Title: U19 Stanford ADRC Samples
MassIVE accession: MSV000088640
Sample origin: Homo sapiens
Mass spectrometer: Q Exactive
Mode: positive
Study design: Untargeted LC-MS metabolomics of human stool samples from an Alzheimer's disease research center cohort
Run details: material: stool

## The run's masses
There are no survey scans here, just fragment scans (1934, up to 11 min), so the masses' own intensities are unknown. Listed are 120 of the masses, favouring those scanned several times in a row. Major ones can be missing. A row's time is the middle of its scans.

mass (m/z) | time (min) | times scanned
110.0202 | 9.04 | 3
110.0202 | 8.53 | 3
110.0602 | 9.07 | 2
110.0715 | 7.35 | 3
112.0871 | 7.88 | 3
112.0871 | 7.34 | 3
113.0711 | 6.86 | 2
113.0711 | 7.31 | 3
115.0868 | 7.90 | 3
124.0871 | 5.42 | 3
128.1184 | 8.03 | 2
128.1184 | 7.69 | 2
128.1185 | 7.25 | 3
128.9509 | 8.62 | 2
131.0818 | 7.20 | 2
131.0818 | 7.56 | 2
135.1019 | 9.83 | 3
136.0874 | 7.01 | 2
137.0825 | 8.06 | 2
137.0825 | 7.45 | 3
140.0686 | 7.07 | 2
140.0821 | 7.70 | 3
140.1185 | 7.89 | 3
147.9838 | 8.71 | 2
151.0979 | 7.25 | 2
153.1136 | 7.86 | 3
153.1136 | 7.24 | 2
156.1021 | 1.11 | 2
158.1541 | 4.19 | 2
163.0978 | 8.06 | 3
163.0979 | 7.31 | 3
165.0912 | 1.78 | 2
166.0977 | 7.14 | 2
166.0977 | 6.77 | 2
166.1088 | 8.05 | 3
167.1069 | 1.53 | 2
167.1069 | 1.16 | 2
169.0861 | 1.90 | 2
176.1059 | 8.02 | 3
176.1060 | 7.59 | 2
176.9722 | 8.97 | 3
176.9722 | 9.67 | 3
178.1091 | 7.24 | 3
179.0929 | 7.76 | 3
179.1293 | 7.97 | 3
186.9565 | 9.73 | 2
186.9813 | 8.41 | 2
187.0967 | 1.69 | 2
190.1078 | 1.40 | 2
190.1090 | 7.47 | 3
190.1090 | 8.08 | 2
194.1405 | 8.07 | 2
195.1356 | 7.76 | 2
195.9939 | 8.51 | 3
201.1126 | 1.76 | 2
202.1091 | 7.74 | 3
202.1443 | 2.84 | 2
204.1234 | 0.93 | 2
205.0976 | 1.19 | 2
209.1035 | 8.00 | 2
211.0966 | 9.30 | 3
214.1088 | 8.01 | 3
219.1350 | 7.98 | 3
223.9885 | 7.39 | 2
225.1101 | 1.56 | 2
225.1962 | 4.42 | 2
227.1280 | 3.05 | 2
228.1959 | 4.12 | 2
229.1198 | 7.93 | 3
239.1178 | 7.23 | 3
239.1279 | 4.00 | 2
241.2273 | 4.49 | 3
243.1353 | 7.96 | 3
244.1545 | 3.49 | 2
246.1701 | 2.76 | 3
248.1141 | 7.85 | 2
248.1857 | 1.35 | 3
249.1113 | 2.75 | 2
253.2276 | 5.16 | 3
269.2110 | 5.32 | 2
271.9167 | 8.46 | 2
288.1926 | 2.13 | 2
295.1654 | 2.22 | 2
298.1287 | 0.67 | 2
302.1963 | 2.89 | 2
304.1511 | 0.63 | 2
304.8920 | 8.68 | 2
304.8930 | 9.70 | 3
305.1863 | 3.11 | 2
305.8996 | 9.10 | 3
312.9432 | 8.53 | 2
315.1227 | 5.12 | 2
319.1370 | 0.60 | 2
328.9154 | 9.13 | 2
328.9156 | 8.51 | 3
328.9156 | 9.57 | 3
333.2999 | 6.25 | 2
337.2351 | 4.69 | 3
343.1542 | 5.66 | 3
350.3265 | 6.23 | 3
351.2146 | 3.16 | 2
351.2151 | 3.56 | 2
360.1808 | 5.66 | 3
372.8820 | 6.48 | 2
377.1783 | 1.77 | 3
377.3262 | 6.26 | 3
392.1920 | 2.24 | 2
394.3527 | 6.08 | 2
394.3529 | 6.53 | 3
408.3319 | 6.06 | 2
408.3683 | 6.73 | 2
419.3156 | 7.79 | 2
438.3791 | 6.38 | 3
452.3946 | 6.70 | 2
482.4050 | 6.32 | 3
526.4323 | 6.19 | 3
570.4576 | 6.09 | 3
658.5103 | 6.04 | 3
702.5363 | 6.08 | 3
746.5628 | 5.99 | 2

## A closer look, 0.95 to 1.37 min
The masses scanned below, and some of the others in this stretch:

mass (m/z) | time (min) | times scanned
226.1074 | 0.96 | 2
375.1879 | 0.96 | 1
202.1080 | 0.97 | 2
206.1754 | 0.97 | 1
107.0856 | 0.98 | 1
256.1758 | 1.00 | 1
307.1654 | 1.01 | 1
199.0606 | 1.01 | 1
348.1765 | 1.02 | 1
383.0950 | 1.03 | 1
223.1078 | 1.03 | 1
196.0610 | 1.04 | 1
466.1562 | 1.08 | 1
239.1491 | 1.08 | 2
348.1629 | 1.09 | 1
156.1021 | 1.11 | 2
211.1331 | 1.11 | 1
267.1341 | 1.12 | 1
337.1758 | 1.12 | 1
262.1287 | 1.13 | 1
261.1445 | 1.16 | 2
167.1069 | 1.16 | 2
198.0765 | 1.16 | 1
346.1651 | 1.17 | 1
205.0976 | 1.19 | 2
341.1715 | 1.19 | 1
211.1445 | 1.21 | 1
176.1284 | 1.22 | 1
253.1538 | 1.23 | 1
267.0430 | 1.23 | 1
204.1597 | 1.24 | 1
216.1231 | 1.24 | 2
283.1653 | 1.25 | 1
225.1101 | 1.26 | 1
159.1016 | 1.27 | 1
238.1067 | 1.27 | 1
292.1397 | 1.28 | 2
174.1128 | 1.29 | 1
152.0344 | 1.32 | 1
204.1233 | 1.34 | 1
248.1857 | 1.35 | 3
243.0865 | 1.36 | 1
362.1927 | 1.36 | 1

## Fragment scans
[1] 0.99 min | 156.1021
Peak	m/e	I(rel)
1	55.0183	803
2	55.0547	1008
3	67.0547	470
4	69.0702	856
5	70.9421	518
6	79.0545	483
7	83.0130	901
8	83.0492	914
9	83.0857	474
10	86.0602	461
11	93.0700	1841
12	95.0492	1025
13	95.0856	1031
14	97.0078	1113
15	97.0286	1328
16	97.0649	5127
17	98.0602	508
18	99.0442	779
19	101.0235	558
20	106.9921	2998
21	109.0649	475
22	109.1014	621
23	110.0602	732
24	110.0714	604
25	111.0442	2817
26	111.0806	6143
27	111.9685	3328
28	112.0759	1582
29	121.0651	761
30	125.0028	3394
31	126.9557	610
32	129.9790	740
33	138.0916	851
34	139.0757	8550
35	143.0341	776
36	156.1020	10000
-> Composition C8H14NO2+; not identified further.

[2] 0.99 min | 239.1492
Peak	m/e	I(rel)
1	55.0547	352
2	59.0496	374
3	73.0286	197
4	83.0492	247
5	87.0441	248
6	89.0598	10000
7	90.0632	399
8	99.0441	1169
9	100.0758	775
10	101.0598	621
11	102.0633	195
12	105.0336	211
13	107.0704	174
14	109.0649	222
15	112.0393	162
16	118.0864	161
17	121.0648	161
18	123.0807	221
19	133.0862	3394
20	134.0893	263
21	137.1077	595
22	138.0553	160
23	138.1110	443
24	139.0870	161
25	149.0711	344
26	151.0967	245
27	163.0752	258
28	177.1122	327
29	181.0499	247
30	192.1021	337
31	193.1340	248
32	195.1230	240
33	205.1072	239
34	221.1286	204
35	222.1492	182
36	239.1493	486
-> Composition C10H23O6+; not identified further. Class: Organooxygen compounds. Possibly formed in the source.

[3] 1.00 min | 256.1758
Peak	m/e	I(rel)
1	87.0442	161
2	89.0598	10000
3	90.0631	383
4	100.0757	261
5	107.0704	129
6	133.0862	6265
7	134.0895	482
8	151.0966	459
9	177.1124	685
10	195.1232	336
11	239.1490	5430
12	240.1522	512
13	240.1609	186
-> C10H22O6, seen as [M+NH4]+; assigned to pentaethylene glycol, OCCOCCOCCOCCOCCO. Class: Organooxygen compounds.
Chance of each structure for C10H22O6 [M+NH4]+: pentaethylene glycol, OCCOCCOCCOCCOCCO 91%; something else 9%

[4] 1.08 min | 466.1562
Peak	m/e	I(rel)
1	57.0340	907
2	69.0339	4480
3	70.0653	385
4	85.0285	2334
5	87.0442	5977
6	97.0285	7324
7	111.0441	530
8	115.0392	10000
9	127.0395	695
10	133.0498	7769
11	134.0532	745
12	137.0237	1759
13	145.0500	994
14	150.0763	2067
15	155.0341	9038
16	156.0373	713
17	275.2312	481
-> Composition C18H28NO13+; not identified further.

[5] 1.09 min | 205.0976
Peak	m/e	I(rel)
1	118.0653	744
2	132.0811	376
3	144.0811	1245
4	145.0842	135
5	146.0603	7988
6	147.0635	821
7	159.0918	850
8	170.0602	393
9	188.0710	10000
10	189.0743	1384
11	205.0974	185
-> [M+H]+, C11H12N2O2, c1[nH]c2ccccc2c1CC(N)C(=O)O, Tryptophan [level 2] Ambiguous: O=C(O)CNCc1c[nH]c2ccccc12 fits too. Belongs to Organoheterocyclic compounds > Indoles and derivatives.

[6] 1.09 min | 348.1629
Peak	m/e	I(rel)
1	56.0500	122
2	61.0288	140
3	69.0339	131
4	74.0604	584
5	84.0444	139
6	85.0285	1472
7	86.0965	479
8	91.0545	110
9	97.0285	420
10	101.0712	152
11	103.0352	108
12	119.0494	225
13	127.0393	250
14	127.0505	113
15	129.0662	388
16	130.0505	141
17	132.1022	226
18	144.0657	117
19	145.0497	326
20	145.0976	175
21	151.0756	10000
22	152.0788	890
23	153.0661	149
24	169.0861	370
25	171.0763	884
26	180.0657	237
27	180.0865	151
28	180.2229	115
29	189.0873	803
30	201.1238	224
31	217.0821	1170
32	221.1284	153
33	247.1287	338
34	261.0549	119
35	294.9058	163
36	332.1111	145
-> Small ions: 171.0763 C7H11N2O3+, 151.0756 C9H11O2+, 85.0285 C4H5O2+, 74.0604 C3H8NO+. Candidate ion formulas, none certain: C19H26NO3S+, score 0.24. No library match.

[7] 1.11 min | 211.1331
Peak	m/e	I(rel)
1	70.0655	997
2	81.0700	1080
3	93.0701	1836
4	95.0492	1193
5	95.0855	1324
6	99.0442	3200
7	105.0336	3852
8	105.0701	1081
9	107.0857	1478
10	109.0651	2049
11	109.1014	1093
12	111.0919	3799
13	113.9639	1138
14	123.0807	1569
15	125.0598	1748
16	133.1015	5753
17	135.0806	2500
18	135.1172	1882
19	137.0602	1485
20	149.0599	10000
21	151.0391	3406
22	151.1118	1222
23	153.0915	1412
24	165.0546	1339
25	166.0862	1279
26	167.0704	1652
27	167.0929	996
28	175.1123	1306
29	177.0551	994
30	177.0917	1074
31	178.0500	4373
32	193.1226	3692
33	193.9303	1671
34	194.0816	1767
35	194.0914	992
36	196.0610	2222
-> Peaks explained: 149.0599 C9H9O2+, 133.1015 C10H13+, 105.0336 C7H5O+. Composition C12H19O3+; not identified further.

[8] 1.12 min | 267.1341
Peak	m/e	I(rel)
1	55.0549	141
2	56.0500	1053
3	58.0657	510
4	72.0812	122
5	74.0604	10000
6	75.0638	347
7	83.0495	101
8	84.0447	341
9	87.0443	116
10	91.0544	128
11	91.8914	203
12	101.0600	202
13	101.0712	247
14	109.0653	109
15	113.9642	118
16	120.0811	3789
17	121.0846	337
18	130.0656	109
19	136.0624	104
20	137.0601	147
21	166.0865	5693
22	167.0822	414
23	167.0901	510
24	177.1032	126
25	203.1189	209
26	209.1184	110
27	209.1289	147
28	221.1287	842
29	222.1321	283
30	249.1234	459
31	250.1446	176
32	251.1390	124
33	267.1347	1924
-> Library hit: H-Thr-Phe-OH; C13H18N2O4; [M+H]+; CC(O)C(N)C(=O)NC(Cc1ccccc1)C(=O)O.

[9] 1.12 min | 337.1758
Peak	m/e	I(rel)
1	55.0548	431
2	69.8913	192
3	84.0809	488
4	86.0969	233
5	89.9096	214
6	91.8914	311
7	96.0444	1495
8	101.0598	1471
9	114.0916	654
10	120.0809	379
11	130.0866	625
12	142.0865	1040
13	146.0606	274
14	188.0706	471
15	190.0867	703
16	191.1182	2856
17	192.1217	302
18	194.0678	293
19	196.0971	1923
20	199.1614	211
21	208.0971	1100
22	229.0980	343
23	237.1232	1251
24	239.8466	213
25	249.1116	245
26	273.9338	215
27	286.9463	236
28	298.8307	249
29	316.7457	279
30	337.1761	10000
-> Losses from the precursor: C6H10O4 to 191.1182. Best ion formula, uncertain: C17H25N2O5+. Another ion of the same compound would help confirm this.

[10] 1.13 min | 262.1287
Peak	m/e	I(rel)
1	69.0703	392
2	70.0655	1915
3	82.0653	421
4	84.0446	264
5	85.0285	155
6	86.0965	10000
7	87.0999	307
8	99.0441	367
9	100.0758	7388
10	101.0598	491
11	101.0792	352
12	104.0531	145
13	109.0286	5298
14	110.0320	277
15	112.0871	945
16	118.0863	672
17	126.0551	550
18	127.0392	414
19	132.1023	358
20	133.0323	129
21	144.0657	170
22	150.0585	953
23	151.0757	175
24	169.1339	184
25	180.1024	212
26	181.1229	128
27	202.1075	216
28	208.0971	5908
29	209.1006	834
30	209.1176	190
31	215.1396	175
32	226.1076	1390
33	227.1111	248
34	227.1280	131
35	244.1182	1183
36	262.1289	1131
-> Likely formula C11H19NO6 ([M+H]+, ion C11H20NO6+).
Chance of each structure for C11H19NO6 [M+H]+: CC(O)(CC(=O)O)CC(=O)NCCCCC(=O)O (in silico) 14%; something else 86%

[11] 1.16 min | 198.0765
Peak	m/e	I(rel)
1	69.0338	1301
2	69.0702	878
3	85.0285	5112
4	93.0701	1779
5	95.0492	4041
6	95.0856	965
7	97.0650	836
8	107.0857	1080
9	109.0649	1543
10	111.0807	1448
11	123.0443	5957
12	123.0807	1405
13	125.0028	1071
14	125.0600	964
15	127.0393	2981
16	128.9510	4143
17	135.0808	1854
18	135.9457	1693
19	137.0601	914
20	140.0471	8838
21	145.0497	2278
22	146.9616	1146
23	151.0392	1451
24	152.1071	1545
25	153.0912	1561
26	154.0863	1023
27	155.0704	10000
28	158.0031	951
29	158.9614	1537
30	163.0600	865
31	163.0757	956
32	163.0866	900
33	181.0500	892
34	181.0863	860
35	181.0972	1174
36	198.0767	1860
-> Losses from the precursor: HNCO to 155.0704, CO2 to 154.0863, C2H5NO2 to 123.0443, C5H7NO3 to 69.0338. Small ions: 155.0704 C8H11O3+, 127.0393 C6H7O3+, 123.0443 C7H7O2+, 95.0492 C6H7O+, 85.0285 C4H5O2+. Candidate ion formulas, none certain: C9H12NO4+, score 0.72. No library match.

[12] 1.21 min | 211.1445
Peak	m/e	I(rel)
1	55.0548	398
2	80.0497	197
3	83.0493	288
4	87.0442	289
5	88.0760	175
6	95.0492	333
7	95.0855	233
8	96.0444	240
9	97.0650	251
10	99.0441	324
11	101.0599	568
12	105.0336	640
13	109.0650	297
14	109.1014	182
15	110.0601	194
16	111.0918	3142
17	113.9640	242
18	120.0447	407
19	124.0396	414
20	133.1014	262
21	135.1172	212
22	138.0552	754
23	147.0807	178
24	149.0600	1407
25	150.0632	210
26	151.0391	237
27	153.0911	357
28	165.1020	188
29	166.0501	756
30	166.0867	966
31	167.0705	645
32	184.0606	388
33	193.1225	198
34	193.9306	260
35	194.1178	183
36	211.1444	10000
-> Composition C11H19N2O2+; not identified further.

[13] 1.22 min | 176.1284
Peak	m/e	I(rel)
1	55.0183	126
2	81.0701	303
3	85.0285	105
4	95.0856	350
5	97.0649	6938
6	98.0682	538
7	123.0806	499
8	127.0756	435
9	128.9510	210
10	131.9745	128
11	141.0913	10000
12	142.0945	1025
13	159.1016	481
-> Likely formula C8H14O3 ([M+NH4]+, ion C8H18NO3+).

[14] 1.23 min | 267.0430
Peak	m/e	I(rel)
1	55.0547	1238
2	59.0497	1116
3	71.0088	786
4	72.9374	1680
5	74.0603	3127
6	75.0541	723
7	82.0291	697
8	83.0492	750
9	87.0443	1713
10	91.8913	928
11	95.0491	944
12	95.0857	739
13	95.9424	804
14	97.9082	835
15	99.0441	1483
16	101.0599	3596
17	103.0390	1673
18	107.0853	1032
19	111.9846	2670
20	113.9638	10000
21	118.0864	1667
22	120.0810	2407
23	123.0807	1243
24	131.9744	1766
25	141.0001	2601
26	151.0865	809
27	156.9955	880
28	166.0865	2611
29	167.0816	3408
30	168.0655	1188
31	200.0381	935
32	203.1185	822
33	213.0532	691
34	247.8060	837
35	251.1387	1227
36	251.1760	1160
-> Small ions: 120.0810 C8H10N+, 103.0390 C4H7O3+, 101.0599 C5H9O2+, 99.0441 C5H7O2+, 87.0443 C4H7O2+. Possible markers: 120.0810 (phenylalanine immonium). No formula scored well. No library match.

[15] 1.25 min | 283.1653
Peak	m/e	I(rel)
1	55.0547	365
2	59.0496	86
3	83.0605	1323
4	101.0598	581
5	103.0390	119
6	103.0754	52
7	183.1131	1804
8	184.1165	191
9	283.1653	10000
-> Best ion formula, uncertain: C14H23N2O4+.
Chance of each structure for C14H23N2O4 [M]+: Cc1n(CCCCC(=O)O)cc[n+]1CCCCC(=O)O (in silico) 16%; something else 84%

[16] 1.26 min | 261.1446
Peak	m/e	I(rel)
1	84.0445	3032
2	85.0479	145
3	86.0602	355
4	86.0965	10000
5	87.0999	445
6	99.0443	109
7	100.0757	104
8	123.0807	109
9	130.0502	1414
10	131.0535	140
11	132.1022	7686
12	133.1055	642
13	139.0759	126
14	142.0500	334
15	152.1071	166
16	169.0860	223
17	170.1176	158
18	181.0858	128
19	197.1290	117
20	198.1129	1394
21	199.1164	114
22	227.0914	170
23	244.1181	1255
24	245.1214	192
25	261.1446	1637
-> The precursor loses C5H7NO3 (pyroglutamic acid) to 132.1022. Marker ions: 86.0965 leucine/isoleucine immonium. C11H20N2O5, seen as [M+H]+. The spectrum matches gamma-Glutamylleucine, CC(C)CC(NC(=O)CCC(N)C(=O)O)C(=O)O (MSI level 2). A positional isomer or stereoisomer could give the same spectrum.

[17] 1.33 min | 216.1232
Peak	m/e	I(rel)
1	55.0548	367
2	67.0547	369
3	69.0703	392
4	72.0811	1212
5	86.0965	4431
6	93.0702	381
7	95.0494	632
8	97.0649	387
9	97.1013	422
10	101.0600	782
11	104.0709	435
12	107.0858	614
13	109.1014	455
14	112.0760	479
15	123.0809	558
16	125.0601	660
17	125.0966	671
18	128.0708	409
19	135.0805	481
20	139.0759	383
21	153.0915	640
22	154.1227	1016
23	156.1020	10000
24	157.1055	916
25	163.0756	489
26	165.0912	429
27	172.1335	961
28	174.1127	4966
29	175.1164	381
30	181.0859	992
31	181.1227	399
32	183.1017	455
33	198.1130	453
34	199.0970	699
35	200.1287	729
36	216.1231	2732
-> Assigned product ions: 174.1127 C8H16NO3+, 156.1020 C8H14NO2+, 86.0965 C5H12N+. Composition C10H18NO4+; not identified further.

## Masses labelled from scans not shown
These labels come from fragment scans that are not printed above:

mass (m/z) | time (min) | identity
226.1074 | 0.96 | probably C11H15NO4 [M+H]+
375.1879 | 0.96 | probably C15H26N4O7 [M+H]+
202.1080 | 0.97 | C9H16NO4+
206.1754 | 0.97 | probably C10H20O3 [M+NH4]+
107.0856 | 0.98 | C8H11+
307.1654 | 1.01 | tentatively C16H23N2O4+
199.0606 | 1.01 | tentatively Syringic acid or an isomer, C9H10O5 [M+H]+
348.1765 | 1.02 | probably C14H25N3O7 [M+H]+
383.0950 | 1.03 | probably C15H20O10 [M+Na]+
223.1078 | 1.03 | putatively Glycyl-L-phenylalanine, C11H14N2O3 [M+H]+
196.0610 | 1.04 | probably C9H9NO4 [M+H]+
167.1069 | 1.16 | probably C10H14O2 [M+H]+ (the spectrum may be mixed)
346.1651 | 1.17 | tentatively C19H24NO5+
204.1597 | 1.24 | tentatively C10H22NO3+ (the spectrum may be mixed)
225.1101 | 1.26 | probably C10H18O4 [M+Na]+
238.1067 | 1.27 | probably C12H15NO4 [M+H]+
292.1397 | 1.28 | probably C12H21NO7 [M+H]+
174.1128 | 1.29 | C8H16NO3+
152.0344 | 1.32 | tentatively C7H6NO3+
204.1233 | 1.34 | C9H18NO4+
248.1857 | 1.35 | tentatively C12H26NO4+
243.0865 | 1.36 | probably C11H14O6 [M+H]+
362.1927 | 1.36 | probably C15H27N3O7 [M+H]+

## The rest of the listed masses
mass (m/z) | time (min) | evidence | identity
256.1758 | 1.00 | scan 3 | pentaethylene glycol, C10H22O6 [M+NH4]+, usually a lab contaminant
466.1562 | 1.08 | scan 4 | C18H28NO13+
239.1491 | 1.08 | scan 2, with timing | probably [M+H]+ of the molecule that gives 256.1758 (pentaethylene glycol), usually a lab contaminant
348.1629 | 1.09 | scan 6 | unknown
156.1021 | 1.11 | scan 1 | C8H14NO2+
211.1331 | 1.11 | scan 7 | C12H19O3+
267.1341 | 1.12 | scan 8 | putatively H-Thr-Phe-OH, C13H18N2O4 [M+H]+
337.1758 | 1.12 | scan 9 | tentatively C17H25N2O5+
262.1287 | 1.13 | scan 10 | probably C11H19NO6 [M+H]+
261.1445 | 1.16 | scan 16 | putatively gamma-Glutamylleucine or an isomer, C11H20N2O5 [M+H]+
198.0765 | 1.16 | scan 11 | unknown
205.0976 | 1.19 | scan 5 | putatively Tryptophan or an isomer, C11H12N2O2 [M+H]+
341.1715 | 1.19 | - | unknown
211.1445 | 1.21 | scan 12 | C11H19N2O2+
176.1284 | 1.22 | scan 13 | probably C8H14O3 [M+NH4]+
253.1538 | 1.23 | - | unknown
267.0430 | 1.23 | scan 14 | unknown
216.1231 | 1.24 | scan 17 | C10H18NO4+
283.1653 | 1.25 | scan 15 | tentatively C14H23N2O4+
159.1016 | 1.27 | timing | probably [M+H]+ of the molecule that gives 176.1284 (C8H14O3)

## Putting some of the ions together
- At 1.00 min, 2 masses probably come from one molecule, pentaethylene glycol (C10H22O6), usually a lab contaminant: 256.1758 [M+NH4]+ and 239.1491 [M+H]+.
- At 1.22 min, 2 masses probably come from one molecule, C8H14O3: 176.1284 [M+NH4]+ and 159.1016 [M+H]+.